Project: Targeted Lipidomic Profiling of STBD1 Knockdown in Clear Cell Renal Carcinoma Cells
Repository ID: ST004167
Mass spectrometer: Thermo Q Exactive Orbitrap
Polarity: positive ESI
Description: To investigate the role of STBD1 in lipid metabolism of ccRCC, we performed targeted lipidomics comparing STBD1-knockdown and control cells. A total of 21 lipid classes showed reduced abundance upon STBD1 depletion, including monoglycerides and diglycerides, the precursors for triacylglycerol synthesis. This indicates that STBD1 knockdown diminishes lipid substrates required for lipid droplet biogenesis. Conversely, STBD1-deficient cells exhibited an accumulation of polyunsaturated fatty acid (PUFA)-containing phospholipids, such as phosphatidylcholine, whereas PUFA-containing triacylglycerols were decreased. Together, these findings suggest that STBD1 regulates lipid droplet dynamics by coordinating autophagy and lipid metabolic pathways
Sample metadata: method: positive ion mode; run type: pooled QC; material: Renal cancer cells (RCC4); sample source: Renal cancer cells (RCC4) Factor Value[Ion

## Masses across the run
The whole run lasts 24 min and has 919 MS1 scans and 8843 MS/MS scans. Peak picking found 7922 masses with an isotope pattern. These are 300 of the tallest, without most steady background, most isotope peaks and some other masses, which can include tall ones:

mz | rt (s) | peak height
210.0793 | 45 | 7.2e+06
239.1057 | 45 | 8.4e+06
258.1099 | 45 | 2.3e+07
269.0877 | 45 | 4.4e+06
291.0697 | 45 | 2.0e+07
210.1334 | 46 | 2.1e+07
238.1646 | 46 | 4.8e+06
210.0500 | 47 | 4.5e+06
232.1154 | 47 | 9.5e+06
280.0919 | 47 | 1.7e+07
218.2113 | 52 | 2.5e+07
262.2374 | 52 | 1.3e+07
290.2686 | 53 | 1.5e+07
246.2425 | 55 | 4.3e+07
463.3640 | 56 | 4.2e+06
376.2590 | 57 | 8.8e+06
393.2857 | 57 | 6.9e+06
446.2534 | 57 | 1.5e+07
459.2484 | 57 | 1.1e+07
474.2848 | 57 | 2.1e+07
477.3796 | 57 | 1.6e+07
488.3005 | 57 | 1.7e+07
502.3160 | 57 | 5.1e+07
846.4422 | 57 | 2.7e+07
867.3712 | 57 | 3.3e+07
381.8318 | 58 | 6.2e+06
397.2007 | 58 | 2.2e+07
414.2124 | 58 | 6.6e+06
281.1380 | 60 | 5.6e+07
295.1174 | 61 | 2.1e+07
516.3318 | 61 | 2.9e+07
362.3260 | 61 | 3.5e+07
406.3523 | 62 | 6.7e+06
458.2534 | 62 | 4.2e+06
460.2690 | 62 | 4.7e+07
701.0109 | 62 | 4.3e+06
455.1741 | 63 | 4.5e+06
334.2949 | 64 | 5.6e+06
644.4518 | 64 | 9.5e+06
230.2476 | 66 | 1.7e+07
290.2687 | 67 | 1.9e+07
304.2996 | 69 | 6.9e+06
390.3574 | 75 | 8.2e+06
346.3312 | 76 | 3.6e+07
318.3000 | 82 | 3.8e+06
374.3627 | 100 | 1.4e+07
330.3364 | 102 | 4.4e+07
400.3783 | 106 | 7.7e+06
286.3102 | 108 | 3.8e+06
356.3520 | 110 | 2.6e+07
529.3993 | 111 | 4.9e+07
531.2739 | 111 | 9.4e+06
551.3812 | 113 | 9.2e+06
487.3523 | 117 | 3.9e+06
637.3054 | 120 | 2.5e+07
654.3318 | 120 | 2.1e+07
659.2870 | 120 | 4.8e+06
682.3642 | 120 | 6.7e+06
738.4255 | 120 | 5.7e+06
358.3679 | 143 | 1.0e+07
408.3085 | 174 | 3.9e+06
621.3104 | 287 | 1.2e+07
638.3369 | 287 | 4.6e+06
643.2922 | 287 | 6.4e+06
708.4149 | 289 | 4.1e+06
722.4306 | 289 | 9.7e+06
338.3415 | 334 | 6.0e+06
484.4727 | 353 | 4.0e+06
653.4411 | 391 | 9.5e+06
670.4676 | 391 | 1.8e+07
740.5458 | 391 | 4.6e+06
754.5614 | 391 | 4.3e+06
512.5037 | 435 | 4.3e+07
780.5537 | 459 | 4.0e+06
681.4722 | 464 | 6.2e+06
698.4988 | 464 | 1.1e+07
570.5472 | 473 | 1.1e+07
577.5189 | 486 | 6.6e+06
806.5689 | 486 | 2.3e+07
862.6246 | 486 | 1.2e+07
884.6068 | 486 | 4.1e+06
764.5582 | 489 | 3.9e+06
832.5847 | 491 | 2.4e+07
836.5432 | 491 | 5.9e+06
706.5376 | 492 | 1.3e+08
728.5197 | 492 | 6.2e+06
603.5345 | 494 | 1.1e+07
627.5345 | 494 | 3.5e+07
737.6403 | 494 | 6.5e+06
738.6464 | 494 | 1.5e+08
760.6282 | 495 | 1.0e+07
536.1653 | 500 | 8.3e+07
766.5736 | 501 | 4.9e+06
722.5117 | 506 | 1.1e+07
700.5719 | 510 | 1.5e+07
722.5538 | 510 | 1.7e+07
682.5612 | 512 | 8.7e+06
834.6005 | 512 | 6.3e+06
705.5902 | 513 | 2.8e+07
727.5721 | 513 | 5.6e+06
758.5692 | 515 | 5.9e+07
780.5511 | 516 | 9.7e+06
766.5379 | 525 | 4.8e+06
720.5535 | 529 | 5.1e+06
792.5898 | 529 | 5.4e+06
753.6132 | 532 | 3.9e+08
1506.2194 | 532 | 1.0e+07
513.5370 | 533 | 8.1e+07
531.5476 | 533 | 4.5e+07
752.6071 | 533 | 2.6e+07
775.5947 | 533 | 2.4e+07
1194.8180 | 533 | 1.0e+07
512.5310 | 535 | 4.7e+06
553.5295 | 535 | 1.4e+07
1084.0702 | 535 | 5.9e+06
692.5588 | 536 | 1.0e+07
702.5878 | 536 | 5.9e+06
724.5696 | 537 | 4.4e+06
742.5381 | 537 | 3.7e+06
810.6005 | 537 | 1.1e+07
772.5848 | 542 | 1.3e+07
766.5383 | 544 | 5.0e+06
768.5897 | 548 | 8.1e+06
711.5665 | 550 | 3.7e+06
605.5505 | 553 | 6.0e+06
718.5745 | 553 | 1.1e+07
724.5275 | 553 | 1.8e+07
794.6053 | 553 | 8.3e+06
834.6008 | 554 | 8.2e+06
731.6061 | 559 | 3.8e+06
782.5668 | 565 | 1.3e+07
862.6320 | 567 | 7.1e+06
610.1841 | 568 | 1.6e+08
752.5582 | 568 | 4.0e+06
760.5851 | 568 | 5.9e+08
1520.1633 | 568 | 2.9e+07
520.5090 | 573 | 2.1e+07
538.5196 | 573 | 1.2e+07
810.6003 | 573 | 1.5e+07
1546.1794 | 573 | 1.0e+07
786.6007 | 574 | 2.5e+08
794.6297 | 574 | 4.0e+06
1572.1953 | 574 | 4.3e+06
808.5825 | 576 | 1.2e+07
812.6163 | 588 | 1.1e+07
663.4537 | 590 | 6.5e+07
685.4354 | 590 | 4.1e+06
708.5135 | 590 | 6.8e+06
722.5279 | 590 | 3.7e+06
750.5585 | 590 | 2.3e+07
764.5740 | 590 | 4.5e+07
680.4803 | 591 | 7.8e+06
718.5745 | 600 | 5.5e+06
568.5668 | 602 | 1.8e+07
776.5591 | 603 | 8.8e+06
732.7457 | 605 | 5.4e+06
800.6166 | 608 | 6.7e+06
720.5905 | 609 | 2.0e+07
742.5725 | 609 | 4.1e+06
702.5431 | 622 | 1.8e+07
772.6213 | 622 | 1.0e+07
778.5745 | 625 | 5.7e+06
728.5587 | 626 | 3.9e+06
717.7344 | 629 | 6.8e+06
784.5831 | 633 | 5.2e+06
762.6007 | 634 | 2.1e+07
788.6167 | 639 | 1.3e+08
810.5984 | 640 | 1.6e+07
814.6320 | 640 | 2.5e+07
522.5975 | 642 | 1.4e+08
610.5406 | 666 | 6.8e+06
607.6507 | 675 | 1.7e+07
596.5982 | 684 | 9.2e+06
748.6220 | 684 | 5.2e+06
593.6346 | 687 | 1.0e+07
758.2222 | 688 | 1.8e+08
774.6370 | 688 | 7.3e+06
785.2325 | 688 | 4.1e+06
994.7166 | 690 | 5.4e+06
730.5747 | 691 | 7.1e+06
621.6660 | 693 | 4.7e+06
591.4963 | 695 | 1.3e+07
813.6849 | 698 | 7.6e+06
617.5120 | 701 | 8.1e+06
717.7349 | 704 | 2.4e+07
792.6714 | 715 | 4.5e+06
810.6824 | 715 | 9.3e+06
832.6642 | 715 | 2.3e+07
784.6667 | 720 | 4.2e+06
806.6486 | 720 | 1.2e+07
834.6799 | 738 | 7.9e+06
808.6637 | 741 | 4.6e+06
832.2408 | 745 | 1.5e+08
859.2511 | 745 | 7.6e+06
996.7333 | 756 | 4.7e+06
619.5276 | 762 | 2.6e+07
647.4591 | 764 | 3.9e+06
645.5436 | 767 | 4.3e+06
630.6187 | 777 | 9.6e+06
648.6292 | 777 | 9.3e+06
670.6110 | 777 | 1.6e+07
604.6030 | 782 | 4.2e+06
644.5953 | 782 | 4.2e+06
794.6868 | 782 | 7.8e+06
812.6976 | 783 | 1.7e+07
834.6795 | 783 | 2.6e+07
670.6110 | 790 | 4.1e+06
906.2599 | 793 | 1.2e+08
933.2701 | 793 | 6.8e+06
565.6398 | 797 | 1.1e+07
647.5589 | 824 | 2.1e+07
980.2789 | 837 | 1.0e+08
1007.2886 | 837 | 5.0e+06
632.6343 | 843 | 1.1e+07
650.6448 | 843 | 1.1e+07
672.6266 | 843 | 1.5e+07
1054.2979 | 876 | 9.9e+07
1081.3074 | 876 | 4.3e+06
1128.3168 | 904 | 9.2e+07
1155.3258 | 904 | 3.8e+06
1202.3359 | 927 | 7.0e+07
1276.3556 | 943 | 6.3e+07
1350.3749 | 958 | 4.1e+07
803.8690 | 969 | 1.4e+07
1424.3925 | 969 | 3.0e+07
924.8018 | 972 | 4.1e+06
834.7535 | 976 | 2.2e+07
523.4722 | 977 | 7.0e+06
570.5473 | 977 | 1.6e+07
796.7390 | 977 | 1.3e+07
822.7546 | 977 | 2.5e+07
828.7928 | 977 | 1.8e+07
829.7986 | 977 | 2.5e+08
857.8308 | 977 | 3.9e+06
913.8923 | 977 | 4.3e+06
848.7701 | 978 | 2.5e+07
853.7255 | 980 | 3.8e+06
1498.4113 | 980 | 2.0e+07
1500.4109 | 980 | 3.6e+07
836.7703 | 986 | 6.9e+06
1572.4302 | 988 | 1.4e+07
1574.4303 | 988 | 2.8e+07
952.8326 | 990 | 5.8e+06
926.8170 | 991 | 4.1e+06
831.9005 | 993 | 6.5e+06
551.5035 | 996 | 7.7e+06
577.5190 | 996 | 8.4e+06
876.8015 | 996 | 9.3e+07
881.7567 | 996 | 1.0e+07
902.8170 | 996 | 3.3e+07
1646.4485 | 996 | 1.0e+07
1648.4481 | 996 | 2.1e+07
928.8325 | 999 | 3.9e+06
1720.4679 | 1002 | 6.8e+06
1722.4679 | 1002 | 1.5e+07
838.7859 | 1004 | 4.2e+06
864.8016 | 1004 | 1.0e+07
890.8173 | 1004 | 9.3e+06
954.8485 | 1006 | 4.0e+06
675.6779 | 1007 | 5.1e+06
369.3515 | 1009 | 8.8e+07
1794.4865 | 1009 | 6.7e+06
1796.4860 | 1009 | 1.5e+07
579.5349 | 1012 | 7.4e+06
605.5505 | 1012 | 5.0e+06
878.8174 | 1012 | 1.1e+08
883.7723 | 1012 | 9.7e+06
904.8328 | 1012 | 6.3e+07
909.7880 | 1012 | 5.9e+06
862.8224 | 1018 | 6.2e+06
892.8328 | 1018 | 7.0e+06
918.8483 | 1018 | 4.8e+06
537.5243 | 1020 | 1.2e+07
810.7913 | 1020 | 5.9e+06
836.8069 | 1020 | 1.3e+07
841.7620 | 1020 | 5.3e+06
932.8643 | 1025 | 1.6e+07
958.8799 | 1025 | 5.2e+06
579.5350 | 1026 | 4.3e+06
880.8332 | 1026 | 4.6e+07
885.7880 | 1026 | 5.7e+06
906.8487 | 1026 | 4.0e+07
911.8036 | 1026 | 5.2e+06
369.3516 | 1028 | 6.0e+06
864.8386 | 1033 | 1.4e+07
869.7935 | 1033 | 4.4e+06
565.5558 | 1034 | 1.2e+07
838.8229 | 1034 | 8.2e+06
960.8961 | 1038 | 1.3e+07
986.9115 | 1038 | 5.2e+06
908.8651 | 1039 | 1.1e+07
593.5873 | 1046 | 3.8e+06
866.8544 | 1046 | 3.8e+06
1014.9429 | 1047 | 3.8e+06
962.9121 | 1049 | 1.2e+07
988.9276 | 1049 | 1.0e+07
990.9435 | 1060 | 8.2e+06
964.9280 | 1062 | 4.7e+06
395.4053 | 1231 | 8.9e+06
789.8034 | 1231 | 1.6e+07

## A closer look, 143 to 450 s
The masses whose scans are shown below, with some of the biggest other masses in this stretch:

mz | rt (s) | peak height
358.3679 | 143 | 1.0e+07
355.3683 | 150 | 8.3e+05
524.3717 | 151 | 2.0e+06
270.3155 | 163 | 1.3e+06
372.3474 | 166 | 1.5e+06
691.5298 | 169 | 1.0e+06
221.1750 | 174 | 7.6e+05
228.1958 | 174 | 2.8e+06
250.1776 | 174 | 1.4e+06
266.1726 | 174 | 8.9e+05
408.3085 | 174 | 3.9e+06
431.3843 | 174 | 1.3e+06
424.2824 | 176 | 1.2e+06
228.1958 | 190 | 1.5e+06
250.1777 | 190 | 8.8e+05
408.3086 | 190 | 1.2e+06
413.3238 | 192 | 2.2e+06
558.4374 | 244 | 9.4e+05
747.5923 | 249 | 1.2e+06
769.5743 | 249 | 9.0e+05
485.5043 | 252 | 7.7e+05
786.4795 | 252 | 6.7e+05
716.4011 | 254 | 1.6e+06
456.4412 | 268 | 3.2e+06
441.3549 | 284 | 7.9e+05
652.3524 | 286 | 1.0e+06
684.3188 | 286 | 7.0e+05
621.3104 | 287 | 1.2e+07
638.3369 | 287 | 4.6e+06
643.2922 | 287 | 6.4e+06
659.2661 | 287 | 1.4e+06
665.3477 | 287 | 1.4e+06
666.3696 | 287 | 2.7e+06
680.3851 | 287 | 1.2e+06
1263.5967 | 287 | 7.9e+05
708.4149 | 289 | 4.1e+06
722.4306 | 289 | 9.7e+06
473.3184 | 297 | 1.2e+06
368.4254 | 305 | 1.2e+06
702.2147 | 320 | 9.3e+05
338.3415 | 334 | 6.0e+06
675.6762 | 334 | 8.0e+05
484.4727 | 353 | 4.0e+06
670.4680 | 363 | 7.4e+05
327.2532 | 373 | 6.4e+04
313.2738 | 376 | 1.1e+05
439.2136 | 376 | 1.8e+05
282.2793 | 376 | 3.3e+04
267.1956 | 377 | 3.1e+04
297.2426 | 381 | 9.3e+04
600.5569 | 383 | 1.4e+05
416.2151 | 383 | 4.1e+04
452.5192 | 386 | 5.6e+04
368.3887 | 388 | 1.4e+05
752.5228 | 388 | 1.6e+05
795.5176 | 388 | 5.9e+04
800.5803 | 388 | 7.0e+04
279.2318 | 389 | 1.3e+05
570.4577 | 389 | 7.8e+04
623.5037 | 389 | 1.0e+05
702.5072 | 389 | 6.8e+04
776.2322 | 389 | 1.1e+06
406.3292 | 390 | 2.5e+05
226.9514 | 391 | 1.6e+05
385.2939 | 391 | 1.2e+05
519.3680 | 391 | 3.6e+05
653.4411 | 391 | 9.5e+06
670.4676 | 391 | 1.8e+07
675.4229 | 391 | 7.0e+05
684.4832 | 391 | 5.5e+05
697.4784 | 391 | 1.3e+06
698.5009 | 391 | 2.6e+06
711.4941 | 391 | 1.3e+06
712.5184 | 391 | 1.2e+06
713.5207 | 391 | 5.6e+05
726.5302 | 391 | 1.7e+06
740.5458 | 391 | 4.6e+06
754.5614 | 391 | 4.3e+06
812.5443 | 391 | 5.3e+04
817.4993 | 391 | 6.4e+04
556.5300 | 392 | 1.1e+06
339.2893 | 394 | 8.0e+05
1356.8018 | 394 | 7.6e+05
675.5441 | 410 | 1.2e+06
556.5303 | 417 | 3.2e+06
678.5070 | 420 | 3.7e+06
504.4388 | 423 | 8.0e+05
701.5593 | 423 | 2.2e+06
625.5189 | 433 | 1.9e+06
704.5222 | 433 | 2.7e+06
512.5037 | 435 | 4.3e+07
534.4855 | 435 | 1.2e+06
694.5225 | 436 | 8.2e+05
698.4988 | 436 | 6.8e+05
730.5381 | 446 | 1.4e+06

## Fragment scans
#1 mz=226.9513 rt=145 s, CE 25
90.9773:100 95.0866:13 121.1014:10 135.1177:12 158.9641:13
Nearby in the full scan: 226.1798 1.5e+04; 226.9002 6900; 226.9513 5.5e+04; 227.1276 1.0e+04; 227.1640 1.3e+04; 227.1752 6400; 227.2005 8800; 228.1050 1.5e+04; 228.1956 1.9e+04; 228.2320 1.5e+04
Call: Reads as salt cluster ion. This scan alone may not settle the call.

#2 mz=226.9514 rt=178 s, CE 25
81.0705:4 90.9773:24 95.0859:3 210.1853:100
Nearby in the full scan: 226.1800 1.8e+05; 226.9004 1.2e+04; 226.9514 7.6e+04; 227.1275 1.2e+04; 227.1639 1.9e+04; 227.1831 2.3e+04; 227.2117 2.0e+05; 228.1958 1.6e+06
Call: Reads as salt cluster ion. This scan alone may not settle the call. The spectrum may be mixed.

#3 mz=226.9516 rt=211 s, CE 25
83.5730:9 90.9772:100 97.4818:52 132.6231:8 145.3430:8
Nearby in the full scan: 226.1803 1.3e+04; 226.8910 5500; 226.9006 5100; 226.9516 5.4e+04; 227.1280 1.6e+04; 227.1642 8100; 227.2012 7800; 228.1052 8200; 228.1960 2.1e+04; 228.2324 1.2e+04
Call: Reads as salt cluster ion. This scan alone may not settle the call.

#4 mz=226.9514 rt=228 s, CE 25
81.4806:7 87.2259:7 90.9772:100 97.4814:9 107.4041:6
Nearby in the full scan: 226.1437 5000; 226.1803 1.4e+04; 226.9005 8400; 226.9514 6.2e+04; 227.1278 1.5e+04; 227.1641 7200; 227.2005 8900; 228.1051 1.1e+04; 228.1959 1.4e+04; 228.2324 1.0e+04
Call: Reads as salt cluster ion. This scan alone may not settle the call.

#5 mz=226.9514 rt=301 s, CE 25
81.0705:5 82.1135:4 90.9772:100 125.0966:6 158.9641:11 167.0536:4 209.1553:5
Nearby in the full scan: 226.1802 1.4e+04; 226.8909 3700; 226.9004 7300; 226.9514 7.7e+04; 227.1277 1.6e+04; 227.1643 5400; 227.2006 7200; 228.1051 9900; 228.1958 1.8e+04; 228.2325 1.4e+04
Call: Reads as salt cluster ion.

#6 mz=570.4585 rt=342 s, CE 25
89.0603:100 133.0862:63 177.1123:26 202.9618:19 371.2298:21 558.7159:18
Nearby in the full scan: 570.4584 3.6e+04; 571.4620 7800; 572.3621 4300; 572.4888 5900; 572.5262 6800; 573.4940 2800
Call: C29H64NO9+; most likely C29H60O9 as [M+NH4]+. No structure assigned. Likely class: Organooxygen compounds.
Candidates for C29H60O9 [M+NH4]+, with the chance of each:
- CCCCCCCCCCCC(C)OCCOCCOCCOCCOCCOCCOCCOCCO, p=0.26
- CCCCCCCCCCCCCOCCOCCOCCOCCOCCOCCOCCOCCO, p=0.14
- CCCCCCCCCCC(CC)OCCOCCOCCOCCOCCOCCOCCOCCO (in silico), p=0.04
- CCCCCCC(CCCCCC)OCCOCCOCCOCCOCCOCCOCCOCCO (in silico), p=0.03
- none of these, p=0.53
Annotated peaks:
- 89.0603 C4H9O2+
- 133.0862 C6H13O3+
- 177.1123 C8H17O4+
- 371.2298 C16H35O9+ loss of C13H29N

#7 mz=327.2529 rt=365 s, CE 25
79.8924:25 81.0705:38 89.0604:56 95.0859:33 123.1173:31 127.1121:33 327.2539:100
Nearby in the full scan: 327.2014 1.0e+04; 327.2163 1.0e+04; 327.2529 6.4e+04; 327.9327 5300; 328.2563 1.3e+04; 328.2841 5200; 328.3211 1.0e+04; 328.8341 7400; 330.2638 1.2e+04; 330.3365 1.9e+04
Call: Best ion formula, uncertain: C19H35O4+.
Annotated peaks:
- 81.0705 C6H9+
- 95.0859 C7H11+
- 123.1173 C9H15+
- 127.1121 C8H15O+
- 327.2539 precursor

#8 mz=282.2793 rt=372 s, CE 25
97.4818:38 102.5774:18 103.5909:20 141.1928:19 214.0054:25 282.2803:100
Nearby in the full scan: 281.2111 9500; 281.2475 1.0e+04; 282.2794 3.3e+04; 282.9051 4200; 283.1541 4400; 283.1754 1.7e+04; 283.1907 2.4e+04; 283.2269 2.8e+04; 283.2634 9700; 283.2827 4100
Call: Composition C18H36NO+; not identified further. This scan alone may not settle the call.

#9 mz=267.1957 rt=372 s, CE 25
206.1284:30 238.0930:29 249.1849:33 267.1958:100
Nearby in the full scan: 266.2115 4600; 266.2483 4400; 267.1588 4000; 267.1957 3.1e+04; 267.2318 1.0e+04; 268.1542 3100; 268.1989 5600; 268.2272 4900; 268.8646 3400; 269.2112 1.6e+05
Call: Best ion formula, uncertain: C16H27O3+.

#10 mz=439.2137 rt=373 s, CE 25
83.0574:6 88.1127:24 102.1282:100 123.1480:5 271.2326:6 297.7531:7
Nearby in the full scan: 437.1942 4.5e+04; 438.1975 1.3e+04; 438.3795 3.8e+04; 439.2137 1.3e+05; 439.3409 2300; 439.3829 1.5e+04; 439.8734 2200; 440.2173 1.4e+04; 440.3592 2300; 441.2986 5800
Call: Fragments with one fitting formula: 102.1282 C6H16N+, 88.1127 C5H14N+. No confident formula. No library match.

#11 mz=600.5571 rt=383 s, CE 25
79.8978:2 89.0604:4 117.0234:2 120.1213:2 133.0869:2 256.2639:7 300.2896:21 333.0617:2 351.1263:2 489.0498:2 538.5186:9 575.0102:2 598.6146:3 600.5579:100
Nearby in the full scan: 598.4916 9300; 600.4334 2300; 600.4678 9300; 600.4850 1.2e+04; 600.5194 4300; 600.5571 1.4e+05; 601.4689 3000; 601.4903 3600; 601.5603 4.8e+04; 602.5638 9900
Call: Best ion formula, uncertain: C36H74NO5+. This scan alone may not settle the call.

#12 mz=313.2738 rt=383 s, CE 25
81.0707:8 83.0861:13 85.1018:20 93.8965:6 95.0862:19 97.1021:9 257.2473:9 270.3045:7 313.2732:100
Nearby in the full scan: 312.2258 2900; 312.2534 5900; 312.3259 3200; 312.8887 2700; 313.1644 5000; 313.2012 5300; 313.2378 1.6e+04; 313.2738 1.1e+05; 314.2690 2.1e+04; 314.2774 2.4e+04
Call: Composition C19H37O3+; not identified further.
Annotated peaks:
- 81.0707 C6H9+
- 83.0861 C6H11+
- 85.1018 C6H13+
- 95.0862 C7H11+
- 97.1021 C7H13+
- 313.2732 precursor

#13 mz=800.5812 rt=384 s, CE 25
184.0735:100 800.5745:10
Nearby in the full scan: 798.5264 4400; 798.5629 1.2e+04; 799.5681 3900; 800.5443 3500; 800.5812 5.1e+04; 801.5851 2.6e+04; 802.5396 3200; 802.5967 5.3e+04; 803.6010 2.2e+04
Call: Probably PC 36:3;O, C44H82NO9P, as [M+H]+.
Annotated peaks:
- 184.0735 C5H15NO4P+
- 800.5745 precursor

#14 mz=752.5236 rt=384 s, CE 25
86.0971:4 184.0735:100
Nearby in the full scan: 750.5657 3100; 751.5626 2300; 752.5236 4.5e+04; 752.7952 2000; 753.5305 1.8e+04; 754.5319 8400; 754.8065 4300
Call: Lipid: PC 34:5 (C42H74NO8P, [M+H]+).
Annotated peaks:
- 184.0735 C5H15NO4P+

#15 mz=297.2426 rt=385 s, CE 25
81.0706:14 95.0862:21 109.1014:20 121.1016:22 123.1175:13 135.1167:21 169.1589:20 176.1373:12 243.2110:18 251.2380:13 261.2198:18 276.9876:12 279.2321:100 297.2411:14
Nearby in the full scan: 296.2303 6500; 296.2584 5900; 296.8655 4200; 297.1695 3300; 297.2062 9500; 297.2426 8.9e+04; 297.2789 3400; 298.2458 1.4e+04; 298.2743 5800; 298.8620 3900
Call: Composition C18H33O3+; not identified further.
Annotated peaks:
- 81.0706 C6H9+
- 95.0862 C7H11+
- 109.1014 C8H13+ loss of C10H20O3
- 121.1016 C9H13+ loss of C9H20O3
- 123.1175 C9H15+ loss of C9H18O3
- 135.1167 C10H15+ loss of C8H18O3
- 169.1589 C11H21O+ loss of C7H12O2
- 243.2110 C18H27+ loss of 3 H2O
- 251.2380 C17H31O+ loss of CH2O2
- 279.2321 C18H31O2+ loss of H2O
- 297.2411 precursor

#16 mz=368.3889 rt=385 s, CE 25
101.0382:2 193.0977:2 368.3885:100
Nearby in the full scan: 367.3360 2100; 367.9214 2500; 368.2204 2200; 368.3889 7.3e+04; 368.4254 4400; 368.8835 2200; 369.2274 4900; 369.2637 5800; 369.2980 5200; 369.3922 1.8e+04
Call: Best ion formula, uncertain: C24H50NO+. This scan alone may not settle the call.

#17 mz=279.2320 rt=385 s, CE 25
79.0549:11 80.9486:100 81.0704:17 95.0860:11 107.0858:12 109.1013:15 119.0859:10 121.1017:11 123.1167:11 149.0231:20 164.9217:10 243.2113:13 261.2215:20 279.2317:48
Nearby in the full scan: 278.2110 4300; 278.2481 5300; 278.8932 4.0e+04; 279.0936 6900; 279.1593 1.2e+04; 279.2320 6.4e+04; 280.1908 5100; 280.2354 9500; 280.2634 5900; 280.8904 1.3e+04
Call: Composition C18H31O2+; not identified further. The spectrum may be mixed.
Annotated peaks:
- 79.0549 C6H7+
- 81.0704 C6H9+ loss of C12H22O2
- 95.0860 C7H11+ loss of C11H20O2
- 107.0858 C8H11+ loss of C10H20O2
- 109.1013 C8H13+ loss of C10H18O2
- 119.0859 C9H11+ loss of C9H20O2
- 121.1017 C9H13+ loss of C9H18O2
- 123.1167 C9H15+ loss of C9H16O2
- 243.2113 C18H27+ loss of 2 H2O
- 261.2215 C18H29O+ loss of H2O
- 279.2317 precursor

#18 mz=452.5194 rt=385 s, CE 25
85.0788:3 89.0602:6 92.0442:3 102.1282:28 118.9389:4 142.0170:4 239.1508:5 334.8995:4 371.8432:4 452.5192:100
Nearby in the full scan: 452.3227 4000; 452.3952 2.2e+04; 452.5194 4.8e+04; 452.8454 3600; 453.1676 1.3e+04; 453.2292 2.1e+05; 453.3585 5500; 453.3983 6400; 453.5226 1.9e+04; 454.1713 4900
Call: Fragments with one fitting formula: 102.1282 C6H16N+, 89.0602 C4H9O2+. No confident formula. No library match.

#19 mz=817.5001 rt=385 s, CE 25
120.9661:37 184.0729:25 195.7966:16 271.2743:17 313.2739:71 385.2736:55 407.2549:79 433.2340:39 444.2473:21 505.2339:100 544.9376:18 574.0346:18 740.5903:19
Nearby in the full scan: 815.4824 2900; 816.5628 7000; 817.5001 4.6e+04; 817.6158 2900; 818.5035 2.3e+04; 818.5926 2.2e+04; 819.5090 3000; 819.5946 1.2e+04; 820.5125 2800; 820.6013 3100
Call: Best ion formula, uncertain: C44H75NaO10P+.
Annotated peaks:
- 407.2549 C18H41NaO6P+
- 433.2340 C19H39NaO7P+
- 444.2473 C33H32O+•
- 505.2339 C25H39NaO7P+

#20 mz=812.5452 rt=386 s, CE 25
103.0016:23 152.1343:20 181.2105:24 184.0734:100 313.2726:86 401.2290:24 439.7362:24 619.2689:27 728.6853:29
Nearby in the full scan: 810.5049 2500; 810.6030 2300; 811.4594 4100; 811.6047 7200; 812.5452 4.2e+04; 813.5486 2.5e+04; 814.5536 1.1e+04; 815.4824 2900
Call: Elutes with scan 19, and the two masses fit one molecule, C44H75O10P, as [M+Na]+ there and [M+NH4]+ here. The ion is then C44H79NO10P+.

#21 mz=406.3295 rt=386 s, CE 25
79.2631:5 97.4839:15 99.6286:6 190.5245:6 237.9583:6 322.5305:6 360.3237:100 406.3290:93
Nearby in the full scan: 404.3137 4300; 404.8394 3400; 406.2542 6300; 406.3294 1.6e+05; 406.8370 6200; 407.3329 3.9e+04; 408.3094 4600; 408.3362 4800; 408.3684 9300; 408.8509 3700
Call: Best ion formula, uncertain: C23H45NNaO3+. This scan alone may not settle the call.

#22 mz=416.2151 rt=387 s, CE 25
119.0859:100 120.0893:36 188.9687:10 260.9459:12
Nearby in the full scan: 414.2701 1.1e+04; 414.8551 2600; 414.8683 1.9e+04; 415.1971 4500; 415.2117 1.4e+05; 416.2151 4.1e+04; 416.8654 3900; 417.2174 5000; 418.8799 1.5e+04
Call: Best ion formula, uncertain: C24H31O6+. The selected precursor is its M+1 isotope peak.

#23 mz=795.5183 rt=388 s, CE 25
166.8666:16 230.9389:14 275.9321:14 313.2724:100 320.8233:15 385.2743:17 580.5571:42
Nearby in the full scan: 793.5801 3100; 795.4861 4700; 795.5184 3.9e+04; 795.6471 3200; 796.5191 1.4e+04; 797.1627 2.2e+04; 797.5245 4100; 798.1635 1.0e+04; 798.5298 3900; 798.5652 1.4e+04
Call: Elutes with scan 19, and together they fit one molecule, C44H75O10P, as [M+Na]+ there and [M+H]+ here. So this ion is probably C44H76O10P+.

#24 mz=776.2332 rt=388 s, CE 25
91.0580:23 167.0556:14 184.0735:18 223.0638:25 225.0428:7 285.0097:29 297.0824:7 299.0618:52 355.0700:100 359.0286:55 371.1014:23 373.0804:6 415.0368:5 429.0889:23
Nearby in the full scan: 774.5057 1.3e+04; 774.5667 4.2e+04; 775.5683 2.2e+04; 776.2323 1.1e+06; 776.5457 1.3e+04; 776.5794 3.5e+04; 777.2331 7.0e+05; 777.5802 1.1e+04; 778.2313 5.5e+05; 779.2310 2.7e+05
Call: Reads as siloxane background ion.

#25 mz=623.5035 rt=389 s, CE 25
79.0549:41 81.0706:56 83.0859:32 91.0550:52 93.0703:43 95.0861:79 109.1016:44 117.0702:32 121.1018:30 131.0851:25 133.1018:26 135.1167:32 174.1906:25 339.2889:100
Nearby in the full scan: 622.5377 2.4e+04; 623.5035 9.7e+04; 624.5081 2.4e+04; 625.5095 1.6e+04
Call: Fragments with one fitting formula: 133.1018 C10H13+, 121.1018 C9H13+, 117.0702 C9H9+, 109.1016 C8H13+, 95.0861 C7H11+, 93.0703 C7H9+, 91.0550 C7H7+, 83.0859 C6H11+, 81.0706 C6H9+, 79.0549 C6H7+. No confident formula. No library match.

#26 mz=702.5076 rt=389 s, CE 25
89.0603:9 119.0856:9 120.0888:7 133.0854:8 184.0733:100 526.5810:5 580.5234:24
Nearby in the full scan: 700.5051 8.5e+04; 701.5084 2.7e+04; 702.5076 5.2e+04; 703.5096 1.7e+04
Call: phosphatidylcholine; PC 30:2; C38H72NO8P; [M+H]+.
Annotated peaks:
- 119.0856 C9H11+
- 184.0733 C5H15NO4P+

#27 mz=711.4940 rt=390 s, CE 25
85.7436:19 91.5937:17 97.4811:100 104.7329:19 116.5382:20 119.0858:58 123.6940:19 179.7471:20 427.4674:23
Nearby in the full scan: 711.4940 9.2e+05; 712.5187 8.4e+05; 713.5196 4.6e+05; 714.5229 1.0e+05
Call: Best ion formula, uncertain: C42H67N2O7+. This ion alone may not settle the call. Some main peaks are unassigned, so the spectrum may be mixed.

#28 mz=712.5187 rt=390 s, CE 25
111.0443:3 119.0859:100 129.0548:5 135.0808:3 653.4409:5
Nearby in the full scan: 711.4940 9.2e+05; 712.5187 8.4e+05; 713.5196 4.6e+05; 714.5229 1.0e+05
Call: Fragments with one fitting formula: 119.0859 C9H11+. Tentative formulas, best first: C40H74NO7S+ 0.11. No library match.

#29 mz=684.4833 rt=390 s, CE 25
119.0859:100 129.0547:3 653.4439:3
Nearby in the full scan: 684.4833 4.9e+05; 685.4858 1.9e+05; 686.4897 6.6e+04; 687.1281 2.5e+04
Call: Formula C41H65NO7 ([M+H]+), rings plus double bonds: 10. No structure assigned.
Annotated peaks:
- 119.0859 C9H11+

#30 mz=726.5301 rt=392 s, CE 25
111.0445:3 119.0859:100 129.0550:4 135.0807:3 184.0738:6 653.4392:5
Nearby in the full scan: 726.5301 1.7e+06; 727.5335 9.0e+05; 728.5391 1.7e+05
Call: Tentative formulas, best first: C44H72NO7+ 0.79. The first would be C44H71NO7 as [M+H]+. If C44H72NO7+: assigned product ions: 129.0550 C6H9O3+, 119.0859 C9H11+. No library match.

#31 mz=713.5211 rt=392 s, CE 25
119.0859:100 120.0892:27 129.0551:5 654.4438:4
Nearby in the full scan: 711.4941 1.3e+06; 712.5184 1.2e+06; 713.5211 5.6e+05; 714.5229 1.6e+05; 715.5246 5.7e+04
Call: Fragments with one fitting formula: 129.0551 C6H9O3+, 119.0859 C9H11+. Tentative formulas, best first: C40H73O10+ 0.38; C41H69N4O6+ 0.11. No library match.

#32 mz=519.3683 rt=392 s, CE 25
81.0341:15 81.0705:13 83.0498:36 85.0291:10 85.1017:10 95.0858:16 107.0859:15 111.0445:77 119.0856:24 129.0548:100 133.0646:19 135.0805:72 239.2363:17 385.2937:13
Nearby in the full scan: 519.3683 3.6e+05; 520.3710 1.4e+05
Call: Best ion formula, uncertain: C31H51O6+.
Annotated peaks:
- 81.0341 C5H5O+
- 81.0705 C6H9+
- 83.0498 C5H7O+
- 85.0291 C4H5O2+
- 85.1017 C6H13+
- 95.0858 C7H11+
- 107.0859 C8H11+
- 111.0445 C6H7O2+
- 119.0856 C9H11+
- 129.0548 C6H9O3+
- 133.0646 C9H9O+
- 135.0805 C9H11O+

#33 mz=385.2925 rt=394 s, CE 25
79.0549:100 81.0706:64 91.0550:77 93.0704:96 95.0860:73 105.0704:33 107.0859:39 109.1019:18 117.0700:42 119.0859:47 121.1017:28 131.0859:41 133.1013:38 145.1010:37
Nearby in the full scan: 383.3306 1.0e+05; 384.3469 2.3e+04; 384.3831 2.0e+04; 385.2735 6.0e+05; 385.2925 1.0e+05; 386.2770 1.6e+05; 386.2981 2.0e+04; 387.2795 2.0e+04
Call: Best ion formula, uncertain: C22H41O5+. The spectrum may be mixed.
Annotated peaks:
- 79.0549 C6H7+
- 81.0706 C6H9+
- 91.0550 C7H7+
- 93.0704 C7H9+
- 95.0860 C7H11+
- 105.0704 C8H9+
- 107.0859 C8H11+
- 109.1019 C8H13+
- 117.0700 C9H9+
- 119.0859 C9H11+
- 121.1017 C9H13+
- 131.0859 C10H11+
- 133.1013 C10H13+
- 145.1010 C11H13+

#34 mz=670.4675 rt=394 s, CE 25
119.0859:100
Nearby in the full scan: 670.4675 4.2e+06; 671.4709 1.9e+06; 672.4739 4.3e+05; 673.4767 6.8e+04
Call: Best ion formula, uncertain: C40H64NO7+.
Annotated peaks:
- 119.0859 C9H11+

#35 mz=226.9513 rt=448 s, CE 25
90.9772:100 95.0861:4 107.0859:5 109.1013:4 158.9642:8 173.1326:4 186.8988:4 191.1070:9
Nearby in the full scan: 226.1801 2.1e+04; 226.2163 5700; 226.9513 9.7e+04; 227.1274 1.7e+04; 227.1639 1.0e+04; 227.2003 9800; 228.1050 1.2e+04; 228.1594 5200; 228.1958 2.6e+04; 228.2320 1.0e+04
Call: Reads as salt cluster ion.

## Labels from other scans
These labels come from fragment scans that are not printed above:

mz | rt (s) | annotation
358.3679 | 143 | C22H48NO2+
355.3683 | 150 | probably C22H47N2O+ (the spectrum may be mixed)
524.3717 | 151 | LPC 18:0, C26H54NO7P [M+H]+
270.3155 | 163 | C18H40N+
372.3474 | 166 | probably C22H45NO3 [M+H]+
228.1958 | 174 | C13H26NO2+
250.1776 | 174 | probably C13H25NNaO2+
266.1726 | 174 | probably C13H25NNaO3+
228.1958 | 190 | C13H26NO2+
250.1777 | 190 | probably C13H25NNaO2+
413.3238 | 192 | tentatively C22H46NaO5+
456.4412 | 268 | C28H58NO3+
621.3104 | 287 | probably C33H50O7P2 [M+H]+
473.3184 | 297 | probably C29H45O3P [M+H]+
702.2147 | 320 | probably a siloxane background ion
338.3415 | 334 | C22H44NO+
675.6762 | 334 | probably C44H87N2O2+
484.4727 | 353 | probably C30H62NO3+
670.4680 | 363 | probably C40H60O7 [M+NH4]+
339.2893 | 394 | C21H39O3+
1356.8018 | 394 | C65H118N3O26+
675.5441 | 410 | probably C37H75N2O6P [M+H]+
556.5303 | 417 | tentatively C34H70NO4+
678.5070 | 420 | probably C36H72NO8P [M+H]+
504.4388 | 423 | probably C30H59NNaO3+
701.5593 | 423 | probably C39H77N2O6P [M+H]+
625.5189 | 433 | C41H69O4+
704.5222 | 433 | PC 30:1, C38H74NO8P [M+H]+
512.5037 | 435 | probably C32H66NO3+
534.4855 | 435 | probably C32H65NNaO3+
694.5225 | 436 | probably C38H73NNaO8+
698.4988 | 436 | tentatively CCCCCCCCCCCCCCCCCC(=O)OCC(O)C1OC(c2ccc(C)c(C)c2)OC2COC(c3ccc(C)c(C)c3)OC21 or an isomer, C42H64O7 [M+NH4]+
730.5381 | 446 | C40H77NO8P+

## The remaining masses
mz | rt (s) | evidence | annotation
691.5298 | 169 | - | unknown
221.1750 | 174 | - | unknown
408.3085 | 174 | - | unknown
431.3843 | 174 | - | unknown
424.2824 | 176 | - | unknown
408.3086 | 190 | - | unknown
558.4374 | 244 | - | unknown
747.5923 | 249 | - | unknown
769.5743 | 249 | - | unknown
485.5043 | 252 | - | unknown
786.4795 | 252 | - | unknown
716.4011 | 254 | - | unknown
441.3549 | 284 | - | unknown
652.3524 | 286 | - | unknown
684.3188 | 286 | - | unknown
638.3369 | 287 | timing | probably [M+NH4]+ of the molecule that gives 621.3104 (C33H50O7P2)
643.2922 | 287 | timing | probably [M+Na]+ of the molecule that gives 621.3104 (C33H50O7P2)
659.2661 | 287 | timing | probably [M+K]+ of the molecule that gives 621.3104 (C33H50O7P2)
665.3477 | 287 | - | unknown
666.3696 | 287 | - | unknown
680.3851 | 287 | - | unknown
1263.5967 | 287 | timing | probably [2M+Na]+ of the molecule that gives 621.3104 (C33H50O7P2)
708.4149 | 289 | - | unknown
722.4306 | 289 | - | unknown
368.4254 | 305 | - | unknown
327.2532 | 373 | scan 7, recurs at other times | tentatively C19H35O4+ (perhaps background, or a peak's tail)
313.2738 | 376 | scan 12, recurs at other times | C19H37O3+ (perhaps background, or a peak's tail)
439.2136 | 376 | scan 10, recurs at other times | unknown (perhaps background, or a peak's tail)
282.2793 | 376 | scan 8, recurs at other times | probably C18H36NO+ (perhaps background, or a peak's tail)
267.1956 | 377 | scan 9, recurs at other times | tentatively C16H27O3+ (perhaps background, or a peak's tail)
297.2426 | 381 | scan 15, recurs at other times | C18H33O3+ (perhaps background, or a peak's tail)
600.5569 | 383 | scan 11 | tentatively C36H74NO5+
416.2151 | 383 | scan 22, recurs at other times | perhaps an isotope peak of C24H31O6+ (perhaps background, or a peak's tail)
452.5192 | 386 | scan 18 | unknown
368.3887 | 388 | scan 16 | tentatively C24H50NO+
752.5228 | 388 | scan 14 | PC 34:5, C42H74NO8P [M+H]+
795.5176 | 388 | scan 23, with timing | probably [M+H]+ of the molecule that gives 817.4993 (tentatively C44H75O10P)
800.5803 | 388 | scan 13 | likely PC 36:3;O, C44H82NO9P [M+H]+
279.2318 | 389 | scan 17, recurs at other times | C18H31O2+ (the spectrum may be mixed) (perhaps background, or a peak's tail)
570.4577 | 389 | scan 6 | probably C29H60O9 [M+NH4]+
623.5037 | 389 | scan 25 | unknown
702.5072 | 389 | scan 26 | PC 30:2, C38H72NO8P [M+H]+
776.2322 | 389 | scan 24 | probably a siloxane background ion
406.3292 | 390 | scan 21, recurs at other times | tentatively C23H45NNaO3+ (perhaps background, or a peak's tail)
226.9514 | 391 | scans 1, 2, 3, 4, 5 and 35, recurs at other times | probably a salt cluster ion (perhaps background, or a peak's tail)
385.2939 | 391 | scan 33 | tentatively C22H41O5+ (the spectrum may be mixed)
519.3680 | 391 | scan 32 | tentatively C31H51O6+
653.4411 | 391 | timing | probably [M+H]+ of the molecule that gives 670.4676 (tentatively C40H60O7)
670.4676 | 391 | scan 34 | tentatively C40H64NO7+, which with 653.4411 and 675.4229 fits [M+NH4]+ of C40H60O7
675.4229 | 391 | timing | probably [M+Na]+ of the molecule that gives 670.4676 (tentatively C40H60O7)
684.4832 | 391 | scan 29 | probably C41H65NO7 [M+H]+
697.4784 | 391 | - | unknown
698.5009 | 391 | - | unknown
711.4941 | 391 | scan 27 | tentatively C42H67N2O7+ (the spectrum may be mixed)
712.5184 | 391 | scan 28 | unknown
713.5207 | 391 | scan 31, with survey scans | probably an isotope peak of 712.5184
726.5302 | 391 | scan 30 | unknown
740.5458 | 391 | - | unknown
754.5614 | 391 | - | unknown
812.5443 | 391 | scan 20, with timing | probably [M+NH4]+ of the molecule that gives 817.4993 (tentatively C44H75O10P)
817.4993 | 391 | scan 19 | tentatively C44H75NaO10P+, which with 795.5176 and 812.5443 fits [M+Na]+ of C44H75O10P
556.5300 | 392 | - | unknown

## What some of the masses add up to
- At 287 s, 5 masses probably come from one molecule, C33H50O7P2: 621.3104 [M+H]+, 643.2922 [M+Na]+, 638.3369 [M+NH4]+, 659.2661 [M+K]+ and 1263.5967 [2M+Na]+.
- At 391 s, 3 masses probably come from one molecule, C40H60O7: 670.4676 [M+NH4]+, 653.4411 [M+H]+ and 675.4229 [M+Na]+.
- At 391 s, 3 masses probably come from one molecule, C44H75O10P: 817.4993 [M+Na]+, 795.5176 [M+H]+ and 812.5443 [M+NH4]+.